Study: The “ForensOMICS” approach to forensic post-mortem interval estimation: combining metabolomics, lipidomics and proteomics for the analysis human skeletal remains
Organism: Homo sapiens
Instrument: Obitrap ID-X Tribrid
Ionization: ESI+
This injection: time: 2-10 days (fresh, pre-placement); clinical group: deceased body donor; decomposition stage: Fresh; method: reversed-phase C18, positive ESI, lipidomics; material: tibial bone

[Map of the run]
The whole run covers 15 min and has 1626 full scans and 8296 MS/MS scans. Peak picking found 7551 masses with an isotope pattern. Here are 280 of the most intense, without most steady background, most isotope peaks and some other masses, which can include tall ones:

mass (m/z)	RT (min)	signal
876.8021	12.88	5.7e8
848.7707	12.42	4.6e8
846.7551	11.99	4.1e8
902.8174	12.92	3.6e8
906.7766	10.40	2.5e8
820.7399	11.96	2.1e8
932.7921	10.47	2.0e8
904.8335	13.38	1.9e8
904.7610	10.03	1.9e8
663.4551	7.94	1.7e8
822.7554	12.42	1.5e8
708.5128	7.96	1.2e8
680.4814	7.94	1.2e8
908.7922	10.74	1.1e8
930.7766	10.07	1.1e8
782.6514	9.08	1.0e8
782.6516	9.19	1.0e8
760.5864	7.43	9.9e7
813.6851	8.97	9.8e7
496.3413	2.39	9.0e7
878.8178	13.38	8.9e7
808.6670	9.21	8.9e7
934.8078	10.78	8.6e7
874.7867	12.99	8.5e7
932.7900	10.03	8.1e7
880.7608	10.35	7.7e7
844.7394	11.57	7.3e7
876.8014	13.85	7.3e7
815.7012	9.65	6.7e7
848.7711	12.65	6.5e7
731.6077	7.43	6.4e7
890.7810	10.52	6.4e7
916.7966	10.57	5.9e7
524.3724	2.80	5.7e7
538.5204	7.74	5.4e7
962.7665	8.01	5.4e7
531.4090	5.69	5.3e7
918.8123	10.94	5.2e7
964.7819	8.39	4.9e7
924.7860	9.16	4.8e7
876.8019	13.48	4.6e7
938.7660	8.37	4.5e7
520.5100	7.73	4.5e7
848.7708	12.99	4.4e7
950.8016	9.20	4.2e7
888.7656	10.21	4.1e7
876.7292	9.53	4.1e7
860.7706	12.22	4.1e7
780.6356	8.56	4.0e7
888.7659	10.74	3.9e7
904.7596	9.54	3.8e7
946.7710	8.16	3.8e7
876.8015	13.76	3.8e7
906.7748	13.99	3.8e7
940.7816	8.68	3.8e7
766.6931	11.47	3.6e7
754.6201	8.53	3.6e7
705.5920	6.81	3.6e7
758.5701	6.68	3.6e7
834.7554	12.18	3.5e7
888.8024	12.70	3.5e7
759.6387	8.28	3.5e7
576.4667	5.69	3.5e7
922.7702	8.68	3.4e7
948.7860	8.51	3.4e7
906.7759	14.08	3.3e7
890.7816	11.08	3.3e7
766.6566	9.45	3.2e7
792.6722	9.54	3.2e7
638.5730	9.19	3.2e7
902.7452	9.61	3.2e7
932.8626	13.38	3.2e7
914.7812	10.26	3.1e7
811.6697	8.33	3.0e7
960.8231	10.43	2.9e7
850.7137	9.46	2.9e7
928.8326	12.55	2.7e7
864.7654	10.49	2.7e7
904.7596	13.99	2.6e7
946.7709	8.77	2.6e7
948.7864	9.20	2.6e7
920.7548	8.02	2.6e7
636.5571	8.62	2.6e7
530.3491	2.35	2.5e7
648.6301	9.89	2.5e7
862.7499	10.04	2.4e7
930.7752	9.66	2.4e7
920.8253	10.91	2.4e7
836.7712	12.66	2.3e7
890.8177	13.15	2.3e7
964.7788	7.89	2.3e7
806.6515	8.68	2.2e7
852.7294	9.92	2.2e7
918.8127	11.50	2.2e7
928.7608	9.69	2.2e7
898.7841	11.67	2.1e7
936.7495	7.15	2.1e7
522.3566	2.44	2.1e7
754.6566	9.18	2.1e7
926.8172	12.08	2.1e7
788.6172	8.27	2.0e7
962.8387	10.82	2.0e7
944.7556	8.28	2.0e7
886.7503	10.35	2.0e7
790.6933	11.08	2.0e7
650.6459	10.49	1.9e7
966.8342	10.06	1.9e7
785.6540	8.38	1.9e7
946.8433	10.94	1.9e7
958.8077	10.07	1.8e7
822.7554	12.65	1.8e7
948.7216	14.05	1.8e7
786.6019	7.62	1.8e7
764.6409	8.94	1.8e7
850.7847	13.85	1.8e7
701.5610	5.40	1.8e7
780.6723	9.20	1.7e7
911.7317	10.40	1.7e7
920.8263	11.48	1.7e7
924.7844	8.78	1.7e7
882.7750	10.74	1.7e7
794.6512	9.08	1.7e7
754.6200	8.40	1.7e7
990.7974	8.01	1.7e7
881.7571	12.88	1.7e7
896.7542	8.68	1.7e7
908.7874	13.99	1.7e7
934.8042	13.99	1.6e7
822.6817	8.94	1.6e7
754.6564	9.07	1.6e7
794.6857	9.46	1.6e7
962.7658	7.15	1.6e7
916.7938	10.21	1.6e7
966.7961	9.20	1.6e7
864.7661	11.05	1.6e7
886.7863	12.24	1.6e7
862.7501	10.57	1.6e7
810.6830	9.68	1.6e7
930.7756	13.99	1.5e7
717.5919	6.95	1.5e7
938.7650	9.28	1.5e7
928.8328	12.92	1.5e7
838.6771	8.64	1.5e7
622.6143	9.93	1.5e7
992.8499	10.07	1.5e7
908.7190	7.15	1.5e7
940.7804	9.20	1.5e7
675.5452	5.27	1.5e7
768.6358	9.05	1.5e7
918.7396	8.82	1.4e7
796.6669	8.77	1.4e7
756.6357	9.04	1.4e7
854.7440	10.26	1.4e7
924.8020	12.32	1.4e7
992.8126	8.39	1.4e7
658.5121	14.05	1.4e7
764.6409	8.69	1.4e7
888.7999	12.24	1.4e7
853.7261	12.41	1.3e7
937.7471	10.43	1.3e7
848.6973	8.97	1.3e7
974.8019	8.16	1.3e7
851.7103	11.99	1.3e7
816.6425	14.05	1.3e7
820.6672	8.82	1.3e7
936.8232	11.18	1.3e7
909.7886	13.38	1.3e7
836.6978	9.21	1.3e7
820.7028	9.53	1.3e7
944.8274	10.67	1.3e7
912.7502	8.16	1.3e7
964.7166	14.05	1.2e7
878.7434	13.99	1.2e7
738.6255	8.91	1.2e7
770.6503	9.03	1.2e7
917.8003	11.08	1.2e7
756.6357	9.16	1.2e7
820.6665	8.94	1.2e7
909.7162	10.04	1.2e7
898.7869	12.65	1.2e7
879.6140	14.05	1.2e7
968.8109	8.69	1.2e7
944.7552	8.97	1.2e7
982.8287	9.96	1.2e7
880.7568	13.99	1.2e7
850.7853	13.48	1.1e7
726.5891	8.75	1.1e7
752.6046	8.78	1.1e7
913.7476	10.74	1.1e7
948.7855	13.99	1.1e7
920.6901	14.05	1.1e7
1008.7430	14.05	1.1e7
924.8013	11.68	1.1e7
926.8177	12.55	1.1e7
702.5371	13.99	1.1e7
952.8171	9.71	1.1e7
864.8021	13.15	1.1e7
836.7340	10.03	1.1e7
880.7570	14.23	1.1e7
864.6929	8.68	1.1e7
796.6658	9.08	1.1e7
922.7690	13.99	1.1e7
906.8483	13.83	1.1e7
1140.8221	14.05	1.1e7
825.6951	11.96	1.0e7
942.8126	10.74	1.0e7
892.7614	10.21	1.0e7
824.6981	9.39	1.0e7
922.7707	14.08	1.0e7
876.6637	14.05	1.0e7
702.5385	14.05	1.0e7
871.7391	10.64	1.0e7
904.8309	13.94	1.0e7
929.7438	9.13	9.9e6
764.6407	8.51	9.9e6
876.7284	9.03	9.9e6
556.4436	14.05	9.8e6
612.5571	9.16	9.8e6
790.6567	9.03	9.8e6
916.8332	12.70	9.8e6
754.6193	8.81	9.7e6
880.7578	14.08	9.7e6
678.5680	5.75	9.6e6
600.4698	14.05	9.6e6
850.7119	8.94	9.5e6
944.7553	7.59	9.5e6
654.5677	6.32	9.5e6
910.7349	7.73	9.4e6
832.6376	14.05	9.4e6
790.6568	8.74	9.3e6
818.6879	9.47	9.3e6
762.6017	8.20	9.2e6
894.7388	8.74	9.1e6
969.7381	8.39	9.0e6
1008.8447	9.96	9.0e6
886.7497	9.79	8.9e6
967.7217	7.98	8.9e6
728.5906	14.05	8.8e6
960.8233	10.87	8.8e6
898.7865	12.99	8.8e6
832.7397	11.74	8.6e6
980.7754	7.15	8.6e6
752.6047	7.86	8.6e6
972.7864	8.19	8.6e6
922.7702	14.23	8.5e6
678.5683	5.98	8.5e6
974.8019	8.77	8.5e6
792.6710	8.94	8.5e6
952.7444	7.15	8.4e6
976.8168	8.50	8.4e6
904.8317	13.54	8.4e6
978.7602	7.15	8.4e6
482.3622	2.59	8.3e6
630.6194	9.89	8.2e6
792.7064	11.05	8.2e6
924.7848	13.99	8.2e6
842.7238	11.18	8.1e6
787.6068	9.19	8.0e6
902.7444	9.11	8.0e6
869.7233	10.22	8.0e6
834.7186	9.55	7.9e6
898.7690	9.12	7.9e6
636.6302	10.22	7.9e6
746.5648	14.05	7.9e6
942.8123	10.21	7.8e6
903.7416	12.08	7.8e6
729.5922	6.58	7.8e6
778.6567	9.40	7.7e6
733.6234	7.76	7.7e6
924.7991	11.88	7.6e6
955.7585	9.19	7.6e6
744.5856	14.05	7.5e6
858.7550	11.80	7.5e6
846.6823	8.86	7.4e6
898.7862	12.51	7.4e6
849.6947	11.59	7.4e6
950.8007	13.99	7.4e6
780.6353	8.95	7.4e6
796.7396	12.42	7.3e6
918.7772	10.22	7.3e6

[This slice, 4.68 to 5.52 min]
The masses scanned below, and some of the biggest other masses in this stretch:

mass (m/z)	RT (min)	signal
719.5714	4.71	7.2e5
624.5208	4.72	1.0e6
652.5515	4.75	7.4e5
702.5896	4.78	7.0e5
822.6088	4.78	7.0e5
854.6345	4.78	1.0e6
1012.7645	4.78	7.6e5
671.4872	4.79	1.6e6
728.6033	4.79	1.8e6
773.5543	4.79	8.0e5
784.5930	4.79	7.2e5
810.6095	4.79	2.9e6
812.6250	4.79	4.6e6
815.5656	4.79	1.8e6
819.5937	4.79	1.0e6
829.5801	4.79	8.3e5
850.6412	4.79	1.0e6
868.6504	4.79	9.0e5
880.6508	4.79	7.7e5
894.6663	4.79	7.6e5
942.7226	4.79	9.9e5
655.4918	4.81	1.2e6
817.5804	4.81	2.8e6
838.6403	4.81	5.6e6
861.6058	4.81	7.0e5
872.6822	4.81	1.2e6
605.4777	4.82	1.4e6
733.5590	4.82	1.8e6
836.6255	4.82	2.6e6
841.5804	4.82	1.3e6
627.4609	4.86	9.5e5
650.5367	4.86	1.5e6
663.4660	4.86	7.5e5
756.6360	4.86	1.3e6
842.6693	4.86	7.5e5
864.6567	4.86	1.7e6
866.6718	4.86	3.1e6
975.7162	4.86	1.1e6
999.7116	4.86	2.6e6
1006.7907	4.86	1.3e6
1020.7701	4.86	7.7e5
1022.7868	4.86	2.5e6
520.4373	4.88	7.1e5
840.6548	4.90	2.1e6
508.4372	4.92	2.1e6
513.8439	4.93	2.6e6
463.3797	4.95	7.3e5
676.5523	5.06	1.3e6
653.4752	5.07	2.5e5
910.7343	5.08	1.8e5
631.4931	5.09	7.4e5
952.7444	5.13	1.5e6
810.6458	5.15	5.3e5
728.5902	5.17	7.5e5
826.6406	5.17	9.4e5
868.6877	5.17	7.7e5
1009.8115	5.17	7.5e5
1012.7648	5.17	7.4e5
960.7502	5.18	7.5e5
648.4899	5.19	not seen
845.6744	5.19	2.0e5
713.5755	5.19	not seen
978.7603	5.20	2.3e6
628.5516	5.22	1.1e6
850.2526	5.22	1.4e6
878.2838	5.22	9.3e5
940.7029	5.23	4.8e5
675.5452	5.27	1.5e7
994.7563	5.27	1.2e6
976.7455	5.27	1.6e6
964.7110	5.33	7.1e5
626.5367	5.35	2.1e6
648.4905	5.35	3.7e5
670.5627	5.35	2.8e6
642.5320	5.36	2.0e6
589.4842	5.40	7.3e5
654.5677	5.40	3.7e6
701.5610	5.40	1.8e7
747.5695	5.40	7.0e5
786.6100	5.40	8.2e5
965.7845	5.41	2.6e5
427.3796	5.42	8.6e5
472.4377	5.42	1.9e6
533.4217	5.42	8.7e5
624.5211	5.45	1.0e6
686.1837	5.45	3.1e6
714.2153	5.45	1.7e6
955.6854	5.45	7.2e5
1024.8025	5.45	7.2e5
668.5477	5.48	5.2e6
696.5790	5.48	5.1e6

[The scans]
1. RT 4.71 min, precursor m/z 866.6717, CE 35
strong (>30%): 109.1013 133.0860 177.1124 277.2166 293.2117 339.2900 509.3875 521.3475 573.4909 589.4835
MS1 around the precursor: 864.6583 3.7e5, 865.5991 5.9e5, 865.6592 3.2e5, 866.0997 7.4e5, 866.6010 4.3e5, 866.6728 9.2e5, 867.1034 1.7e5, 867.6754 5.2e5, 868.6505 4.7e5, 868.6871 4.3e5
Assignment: By mass alone: 109.1013 C8H13+. The spectrum may be mixed.

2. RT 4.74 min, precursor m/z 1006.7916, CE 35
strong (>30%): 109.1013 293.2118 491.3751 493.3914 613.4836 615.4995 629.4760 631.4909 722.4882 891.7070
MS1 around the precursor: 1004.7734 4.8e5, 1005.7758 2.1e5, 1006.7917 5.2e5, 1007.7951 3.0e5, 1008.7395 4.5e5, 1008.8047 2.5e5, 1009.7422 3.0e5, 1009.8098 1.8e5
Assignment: By mass alone: 109.1013 C8H13+.

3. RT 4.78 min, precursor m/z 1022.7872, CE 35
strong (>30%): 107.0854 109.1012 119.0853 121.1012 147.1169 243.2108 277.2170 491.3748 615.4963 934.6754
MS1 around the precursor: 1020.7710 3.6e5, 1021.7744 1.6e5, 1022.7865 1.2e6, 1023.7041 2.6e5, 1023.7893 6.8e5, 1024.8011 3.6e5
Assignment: By mass alone: 147.1169 C11H15+, 119.0853 C9H11+, 109.1012 C8H13+, 107.0854 C8H11+.

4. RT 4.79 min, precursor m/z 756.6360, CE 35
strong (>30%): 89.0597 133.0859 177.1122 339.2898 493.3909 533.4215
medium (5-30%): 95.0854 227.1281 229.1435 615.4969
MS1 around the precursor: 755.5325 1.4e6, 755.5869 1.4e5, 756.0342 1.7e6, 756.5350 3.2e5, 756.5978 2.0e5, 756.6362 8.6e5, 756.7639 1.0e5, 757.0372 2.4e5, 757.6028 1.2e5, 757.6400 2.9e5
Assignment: Best ion formula, uncertain: C44H86NO8+. A better scan would help confirm this. The spectrum may be mixed.
Assigned peaks:
95.0854 C7H11+
227.1281 C12H19O4+
229.1435 C12H21O4+
339.2898 C21H39O3+

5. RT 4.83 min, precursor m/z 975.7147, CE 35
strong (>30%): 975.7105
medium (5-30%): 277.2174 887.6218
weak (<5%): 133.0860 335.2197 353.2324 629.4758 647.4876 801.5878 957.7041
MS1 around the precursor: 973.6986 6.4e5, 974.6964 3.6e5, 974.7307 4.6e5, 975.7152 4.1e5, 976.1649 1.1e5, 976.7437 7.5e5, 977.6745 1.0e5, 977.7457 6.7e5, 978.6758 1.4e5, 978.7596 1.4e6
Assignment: Mass differences fit H2O to 957.7041.

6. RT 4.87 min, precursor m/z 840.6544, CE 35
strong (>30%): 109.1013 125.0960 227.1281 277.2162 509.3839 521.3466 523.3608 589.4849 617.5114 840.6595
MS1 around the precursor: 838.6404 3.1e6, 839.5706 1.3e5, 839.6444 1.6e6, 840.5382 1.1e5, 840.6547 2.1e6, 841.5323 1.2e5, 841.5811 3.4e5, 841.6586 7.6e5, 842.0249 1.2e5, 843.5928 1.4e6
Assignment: By mass alone: 125.0960 C8H13O+, 109.1013 C8H13+.

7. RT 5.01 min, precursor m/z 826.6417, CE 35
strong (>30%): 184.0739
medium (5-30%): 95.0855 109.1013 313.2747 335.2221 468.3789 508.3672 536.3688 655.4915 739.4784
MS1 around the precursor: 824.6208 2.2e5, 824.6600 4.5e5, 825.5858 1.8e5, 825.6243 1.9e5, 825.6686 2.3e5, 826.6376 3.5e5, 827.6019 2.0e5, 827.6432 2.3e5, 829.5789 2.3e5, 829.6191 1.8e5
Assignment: By mass alone: 109.1013 C8H13+, 95.0855 C7H11+.

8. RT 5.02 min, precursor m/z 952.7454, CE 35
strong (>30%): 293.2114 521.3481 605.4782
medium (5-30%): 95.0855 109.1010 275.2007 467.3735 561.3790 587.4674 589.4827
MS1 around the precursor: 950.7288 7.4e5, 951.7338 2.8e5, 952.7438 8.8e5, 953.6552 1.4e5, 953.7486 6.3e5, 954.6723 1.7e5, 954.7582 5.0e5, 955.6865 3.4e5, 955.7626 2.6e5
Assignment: By mass alone: 109.1010 C8H13+, 95.0855 C7H11+.

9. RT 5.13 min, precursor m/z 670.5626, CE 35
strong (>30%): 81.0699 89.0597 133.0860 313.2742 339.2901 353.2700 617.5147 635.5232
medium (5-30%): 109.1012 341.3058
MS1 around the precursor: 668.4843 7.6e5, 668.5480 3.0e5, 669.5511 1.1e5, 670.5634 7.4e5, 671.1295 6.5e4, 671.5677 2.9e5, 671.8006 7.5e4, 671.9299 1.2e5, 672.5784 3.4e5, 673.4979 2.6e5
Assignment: Ion C39H76NO7+, likely [M+NH4]+ of C39H72O7; structure open.
Assigned peaks:
81.0699 C6H9+
109.1012 C8H13+
313.2742 C19H37O3+
339.2901 C21H39O3+
341.3058 C21H41O3+
353.2700 C21H37O4+
617.5147 C39H69O5+ (2 H2O + NH3 lost)
635.5232 C39H71O6+ (H2O + NH3 lost)

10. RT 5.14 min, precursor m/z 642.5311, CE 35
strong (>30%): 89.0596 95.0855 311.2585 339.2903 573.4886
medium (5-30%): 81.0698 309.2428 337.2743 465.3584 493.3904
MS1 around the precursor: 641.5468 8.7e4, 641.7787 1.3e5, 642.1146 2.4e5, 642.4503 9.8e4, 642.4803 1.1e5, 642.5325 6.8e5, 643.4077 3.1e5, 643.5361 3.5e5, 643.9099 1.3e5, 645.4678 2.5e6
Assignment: Best ion formula, uncertain: C37H72NO7+.
Assigned peaks:
81.0698 C6H9+
95.0855 C7H11+
309.2428 C19H33O3+
311.2585 C19H35O3+
337.2743 C21H37O3+
339.2903 C21H39O3+

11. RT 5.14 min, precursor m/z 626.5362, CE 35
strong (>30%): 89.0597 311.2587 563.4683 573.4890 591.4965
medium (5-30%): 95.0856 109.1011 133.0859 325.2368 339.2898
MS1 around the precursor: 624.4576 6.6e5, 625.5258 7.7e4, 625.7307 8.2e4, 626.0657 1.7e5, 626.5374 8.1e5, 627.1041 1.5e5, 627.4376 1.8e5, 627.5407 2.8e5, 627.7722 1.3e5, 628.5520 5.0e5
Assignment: Ion C37H72NO6+, likely [M+NH4]+ of C37H68O6; structure open.
Assigned peaks:
95.0856 C7H11+
109.1011 C8H13+
311.2587 C19H35O3+
325.2368 C19H33O4+
339.2898 C21H39O3+
563.4683 C35H63O5+
573.4890 C37H65O4+ (2 H2O + NH3 lost)
591.4965 C37H67O5+ (H2O + NH3 lost)

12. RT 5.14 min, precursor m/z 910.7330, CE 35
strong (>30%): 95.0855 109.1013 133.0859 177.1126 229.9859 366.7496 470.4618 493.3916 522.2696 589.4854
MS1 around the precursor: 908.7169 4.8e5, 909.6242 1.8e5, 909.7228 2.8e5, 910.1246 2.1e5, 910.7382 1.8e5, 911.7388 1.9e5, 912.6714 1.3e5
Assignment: By mass alone: 109.1013 C8H13+, 95.0855 C7H11+. The spectrum may be mixed.

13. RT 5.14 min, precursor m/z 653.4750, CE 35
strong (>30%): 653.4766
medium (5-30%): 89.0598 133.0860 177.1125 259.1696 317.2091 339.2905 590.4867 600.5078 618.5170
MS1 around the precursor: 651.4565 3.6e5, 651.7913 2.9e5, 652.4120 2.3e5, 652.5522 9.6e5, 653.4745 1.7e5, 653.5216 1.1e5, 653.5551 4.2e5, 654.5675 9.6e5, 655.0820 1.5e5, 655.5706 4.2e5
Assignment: Best ion formula, uncertain: C39H66NaO6+. This ion alone may not settle the call. The spectrum may be mixed.
Assigned peaks:
259.1696 C17H23O2+
317.2091 C18H30NaO3+
339.2905 C21H39O3+
653.4766 C39H66NaO6+ precursor

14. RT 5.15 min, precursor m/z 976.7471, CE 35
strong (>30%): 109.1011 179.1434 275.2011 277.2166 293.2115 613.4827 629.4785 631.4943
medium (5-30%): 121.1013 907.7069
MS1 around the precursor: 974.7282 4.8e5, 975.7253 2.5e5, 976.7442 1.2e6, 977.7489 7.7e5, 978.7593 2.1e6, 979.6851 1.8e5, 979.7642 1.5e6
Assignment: By mass alone: 109.1011 C8H13+.

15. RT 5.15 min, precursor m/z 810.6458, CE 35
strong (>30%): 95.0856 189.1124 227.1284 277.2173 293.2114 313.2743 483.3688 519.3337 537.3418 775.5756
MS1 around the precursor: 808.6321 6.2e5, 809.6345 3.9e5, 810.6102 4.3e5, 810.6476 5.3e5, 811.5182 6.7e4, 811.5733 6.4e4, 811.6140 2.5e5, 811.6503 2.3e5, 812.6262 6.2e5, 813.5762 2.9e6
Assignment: By mass alone: 95.0856 C7H11+.

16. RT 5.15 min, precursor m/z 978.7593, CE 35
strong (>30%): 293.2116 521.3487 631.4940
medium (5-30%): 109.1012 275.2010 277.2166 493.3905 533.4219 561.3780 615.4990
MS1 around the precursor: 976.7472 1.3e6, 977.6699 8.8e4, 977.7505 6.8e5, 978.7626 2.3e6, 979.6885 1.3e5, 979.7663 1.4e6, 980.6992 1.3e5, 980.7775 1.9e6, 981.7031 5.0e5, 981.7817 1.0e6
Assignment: By mass alone: 109.1012 C8H13+.

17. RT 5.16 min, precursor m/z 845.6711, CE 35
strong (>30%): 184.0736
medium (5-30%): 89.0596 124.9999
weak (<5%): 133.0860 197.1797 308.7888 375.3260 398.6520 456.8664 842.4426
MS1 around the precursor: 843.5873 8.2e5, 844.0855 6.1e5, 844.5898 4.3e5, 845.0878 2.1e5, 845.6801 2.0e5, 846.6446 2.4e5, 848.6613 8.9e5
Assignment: Best ion formula, uncertain: C47H94N2O8P+.
Assigned peaks:
124.9999 C2H6O4P+
184.0736 C5H15NO4P+

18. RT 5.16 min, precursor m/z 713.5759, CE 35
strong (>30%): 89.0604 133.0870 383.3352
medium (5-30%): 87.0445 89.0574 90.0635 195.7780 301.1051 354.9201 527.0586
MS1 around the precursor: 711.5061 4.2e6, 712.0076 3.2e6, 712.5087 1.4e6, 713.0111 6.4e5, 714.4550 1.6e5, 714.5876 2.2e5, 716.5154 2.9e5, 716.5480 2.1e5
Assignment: By mass alone: 89.0604 C4H9O2+, 87.0445 C4H7O2+. Possible markers: 89.0604 (polyethylene glycol unit).

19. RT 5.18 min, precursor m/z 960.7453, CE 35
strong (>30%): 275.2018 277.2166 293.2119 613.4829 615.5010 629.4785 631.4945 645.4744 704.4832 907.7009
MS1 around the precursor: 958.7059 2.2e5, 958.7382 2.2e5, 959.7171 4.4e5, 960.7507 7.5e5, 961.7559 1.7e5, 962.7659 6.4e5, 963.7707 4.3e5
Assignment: Not annotated.

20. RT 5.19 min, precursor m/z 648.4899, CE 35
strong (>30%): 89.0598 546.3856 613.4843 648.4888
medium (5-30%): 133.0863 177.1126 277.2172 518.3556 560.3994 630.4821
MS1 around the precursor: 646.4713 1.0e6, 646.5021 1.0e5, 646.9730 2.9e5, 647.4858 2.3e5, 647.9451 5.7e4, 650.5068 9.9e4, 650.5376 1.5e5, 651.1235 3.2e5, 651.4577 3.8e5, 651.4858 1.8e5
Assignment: By mass alone: 89.0598 C4H9O2+. Possible markers: 89.0598 (polyethylene glycol unit).

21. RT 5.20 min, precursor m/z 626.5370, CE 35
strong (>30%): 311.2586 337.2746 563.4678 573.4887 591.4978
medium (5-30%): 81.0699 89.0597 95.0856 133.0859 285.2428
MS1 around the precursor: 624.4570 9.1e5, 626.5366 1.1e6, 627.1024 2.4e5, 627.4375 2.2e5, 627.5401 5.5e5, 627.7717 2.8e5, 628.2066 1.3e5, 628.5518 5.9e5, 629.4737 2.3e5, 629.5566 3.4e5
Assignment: Ion C37H72NO6+, likely [M+NH4]+ of C37H68O6; structure open.
Assigned peaks:
81.0699 C6H9+
95.0856 C7H11+
285.2428 C17H33O3+
311.2586 C19H35O3+
337.2746 C21H37O3+
563.4678 C35H63O5+
573.4887 C37H65O4+ (2 H2O + NH3 lost)
591.4978 C37H67O5+ (H2O + NH3 lost)

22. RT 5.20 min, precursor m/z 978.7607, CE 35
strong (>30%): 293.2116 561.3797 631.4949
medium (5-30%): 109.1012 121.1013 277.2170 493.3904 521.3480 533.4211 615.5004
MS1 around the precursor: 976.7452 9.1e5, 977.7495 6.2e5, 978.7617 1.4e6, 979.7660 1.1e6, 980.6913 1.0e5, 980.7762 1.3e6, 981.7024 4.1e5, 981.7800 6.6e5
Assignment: By mass alone: 109.1012 C8H13+.

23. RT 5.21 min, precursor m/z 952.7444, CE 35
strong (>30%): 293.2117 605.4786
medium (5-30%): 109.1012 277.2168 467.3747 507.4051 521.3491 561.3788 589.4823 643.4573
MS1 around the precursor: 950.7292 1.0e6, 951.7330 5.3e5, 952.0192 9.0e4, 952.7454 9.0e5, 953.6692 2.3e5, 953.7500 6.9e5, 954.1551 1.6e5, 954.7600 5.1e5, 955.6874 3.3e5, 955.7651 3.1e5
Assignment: By mass alone: 109.1012 C8H13+.

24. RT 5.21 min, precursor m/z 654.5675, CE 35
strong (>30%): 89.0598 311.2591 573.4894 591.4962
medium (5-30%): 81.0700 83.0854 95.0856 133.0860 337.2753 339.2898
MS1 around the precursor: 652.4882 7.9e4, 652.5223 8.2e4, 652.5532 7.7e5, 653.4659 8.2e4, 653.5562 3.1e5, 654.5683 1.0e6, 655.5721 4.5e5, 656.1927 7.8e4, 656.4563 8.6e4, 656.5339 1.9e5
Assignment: Ion C39H76NO6+, likely [M+NH4]+ of C39H72O6; structure open.
Assigned peaks:
81.0700 C6H9+
83.0854 C6H11+
95.0856 C7H11+
311.2591 C19H35O3+
337.2753 C21H37O3+
339.2898 C21H39O3+
573.4894 C37H65O4+
591.4962 C37H67O5+

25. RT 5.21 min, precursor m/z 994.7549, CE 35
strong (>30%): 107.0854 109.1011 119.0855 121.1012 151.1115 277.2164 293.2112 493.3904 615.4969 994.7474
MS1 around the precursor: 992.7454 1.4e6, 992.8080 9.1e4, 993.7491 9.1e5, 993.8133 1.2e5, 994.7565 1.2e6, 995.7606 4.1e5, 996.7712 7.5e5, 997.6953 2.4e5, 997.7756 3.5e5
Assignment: By mass alone: 151.1115 C10H15O+, 119.0855 C9H11+, 109.1011 C8H13+, 107.0854 C8H11+.

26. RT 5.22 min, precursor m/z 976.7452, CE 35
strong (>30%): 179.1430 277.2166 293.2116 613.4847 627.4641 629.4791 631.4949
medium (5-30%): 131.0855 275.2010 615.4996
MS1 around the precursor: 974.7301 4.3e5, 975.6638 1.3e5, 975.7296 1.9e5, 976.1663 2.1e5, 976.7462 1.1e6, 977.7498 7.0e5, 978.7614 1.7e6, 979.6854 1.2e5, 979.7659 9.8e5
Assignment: By mass alone: 131.0855 C10H11+.

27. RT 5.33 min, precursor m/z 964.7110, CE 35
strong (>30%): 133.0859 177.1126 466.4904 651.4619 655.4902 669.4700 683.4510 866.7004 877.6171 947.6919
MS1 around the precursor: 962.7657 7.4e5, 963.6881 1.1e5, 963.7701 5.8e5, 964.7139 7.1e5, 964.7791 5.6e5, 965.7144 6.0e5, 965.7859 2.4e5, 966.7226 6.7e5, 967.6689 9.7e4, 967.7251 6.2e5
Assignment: No annotation.

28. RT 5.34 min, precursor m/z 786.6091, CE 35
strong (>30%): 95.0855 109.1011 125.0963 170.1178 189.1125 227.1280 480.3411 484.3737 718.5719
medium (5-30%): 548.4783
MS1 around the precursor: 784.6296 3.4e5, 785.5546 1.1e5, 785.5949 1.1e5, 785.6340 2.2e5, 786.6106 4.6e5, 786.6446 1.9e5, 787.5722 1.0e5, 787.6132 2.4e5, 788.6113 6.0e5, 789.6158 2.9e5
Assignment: By mass alone: 170.1178 C9H16NO2+, 125.0963 C8H13O+, 109.1011 C8H13+, 95.0855 C7H11+.

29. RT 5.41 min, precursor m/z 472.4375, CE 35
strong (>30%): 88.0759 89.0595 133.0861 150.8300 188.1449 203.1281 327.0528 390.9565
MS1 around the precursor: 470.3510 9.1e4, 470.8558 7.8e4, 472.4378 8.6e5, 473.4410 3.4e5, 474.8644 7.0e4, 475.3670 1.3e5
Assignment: Best ion formula, uncertain: C28H58NO4+. A better scan would help confirm this.
Assigned peaks:
203.1281 C10H19O4+

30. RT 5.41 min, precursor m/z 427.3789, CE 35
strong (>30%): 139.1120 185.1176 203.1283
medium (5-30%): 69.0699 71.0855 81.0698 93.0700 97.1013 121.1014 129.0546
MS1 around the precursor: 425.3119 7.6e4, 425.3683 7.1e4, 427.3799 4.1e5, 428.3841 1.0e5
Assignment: Ion C26H51O4+, likely [M+H]+ of C26H50O4; structure open. Likely class: Fatty Acyls.
Candidates for C26H50O4 [M+H]+, with the chance of each:
bis (2ethylhexyl) sebacate, CCCCC(CC)COC(=O)CCCCCCCCC(=O)OCC(CC)CCCC, p=11%
Dioctyl sebacate, CCCCCCCCOC(=O)CCCCCCCCC(=O)OCCCCCCCC, p=8%
none of these, p=81%
Assigned peaks:
69.0699 C5H9+
71.0855 C5H11+
81.0698 C6H9+
93.0700 C7H9+
97.1013 C7H13+
129.0546 C6H9O3+
139.1120 C9H15O+
185.1176 C10H17O3+
203.1283 C10H19O4+

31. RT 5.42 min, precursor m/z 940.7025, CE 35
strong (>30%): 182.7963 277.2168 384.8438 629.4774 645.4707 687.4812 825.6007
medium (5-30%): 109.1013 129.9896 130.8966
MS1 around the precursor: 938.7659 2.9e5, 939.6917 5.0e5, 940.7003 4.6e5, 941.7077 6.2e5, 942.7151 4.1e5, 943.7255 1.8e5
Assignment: By mass alone: 109.1013 C8H13+.

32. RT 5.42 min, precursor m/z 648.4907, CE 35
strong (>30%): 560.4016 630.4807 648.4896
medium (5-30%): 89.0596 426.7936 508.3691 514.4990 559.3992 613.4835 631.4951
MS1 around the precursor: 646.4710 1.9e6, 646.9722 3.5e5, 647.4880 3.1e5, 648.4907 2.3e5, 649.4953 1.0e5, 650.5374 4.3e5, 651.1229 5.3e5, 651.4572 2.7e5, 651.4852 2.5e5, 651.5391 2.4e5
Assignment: Mass differences fit H2O to 630.4807. By mass alone: 89.0596 C4H9O2+. Possible markers: 89.0596 (polyethylene glycol unit).

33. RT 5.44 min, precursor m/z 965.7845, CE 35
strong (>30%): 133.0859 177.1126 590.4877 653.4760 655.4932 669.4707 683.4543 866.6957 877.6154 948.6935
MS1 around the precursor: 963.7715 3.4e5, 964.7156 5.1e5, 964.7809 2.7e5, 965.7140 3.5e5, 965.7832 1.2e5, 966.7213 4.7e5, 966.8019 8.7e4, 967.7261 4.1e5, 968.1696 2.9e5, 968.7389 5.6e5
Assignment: Not annotated. The spectrum may be mixed.

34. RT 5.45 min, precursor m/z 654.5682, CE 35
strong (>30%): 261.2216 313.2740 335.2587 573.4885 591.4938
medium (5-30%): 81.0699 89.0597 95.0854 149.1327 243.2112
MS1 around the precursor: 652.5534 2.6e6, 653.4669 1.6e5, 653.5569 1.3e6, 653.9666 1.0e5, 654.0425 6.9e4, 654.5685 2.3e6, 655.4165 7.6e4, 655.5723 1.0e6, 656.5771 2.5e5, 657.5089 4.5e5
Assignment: Ion C39H76NO6+, likely [M+NH4]+ of C39H72O6; structure open.
Assigned peaks:
81.0699 C6H9+
95.0854 C7H11+
149.1327 C11H17+
243.2112 C18H27+
261.2216 C18H29O+
313.2740 C19H37O3+
335.2587 C21H35O3+
573.4885 C37H65O4+

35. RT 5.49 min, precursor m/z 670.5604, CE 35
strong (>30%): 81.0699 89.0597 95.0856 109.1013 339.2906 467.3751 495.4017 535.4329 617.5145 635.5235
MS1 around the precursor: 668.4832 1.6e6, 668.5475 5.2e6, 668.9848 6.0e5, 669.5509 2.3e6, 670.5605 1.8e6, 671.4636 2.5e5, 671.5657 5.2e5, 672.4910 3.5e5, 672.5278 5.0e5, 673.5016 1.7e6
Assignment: Best ion formula, uncertain: C39H76NO7+. A better scan would help confirm this.
Assigned peaks:
81.0699 C6H9+
95.0856 C7H11+
109.1013 C8H13+
339.2906 C21H39O3+
467.3751 C28H51O5+
617.5145 C39H69O5+ (2 H2O + NH3 lost)
635.5235 C39H71O6+ (H2O + NH3 lost)

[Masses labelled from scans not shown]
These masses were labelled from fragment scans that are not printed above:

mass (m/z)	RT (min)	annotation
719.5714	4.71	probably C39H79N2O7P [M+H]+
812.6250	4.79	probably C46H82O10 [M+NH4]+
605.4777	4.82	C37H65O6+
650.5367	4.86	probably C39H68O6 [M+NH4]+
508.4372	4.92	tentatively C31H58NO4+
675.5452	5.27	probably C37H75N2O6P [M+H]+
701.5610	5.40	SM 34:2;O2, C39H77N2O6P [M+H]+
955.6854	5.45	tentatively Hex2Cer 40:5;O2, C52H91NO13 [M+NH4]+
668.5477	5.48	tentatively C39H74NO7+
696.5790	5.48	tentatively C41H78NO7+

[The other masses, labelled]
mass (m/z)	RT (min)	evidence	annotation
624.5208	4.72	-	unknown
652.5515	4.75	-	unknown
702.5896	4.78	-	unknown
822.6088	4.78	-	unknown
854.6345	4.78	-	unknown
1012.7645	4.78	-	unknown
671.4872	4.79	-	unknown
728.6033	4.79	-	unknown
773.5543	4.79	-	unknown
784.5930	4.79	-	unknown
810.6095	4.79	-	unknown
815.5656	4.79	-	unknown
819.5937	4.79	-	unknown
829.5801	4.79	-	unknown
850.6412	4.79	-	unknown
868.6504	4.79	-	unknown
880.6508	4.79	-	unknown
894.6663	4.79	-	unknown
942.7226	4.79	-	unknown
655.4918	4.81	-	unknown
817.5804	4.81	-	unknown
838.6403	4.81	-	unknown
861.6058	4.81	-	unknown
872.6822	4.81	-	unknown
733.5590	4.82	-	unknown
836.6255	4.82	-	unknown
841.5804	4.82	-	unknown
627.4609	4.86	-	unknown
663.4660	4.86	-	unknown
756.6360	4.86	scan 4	tentatively C44H86NO8+ (the spectrum may be mixed)
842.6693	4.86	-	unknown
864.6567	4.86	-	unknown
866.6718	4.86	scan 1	unknown
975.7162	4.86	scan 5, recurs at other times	unknown (perhaps background, or a peak's tail)
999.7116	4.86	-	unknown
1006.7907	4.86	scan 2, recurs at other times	unknown (perhaps background, or a peak's tail)
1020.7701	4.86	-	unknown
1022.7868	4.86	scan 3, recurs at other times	unknown (perhaps background, or a peak's tail)
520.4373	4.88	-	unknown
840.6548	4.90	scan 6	unknown
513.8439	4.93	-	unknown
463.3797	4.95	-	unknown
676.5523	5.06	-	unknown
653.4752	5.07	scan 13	tentatively C39H66NaO6+ (the spectrum may be mixed)
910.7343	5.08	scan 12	unknown
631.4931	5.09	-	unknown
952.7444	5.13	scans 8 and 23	unknown
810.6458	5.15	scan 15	unknown
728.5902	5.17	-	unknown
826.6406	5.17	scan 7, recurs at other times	unknown (perhaps background, or a peak's tail)
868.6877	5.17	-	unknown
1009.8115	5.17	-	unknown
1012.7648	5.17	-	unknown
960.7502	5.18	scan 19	unknown
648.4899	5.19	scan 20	unknown
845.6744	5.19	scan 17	tentatively C47H94N2O8P+
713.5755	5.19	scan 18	unknown
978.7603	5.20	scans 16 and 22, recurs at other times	unknown (perhaps background, or a peak's tail)
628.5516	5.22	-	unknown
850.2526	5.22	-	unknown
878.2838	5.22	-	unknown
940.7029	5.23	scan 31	unknown
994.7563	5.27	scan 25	unknown
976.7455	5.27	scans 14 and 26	unknown
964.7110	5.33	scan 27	unknown
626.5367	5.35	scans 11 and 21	probably C37H68O6 [M+NH4]+
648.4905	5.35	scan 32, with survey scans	probably an isotope peak of 647.4869
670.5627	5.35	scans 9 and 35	probably C39H72O7 [M+NH4]+
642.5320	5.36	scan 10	tentatively C37H72NO7+
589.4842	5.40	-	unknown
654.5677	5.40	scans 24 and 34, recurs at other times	probably C39H72O6 [M+NH4]+ (perhaps background, or a peak's tail)
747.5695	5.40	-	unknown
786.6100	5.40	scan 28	unknown
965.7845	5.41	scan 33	unknown
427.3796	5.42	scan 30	probably C26H50O4 [M+H]+
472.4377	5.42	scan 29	tentatively C28H58NO4+
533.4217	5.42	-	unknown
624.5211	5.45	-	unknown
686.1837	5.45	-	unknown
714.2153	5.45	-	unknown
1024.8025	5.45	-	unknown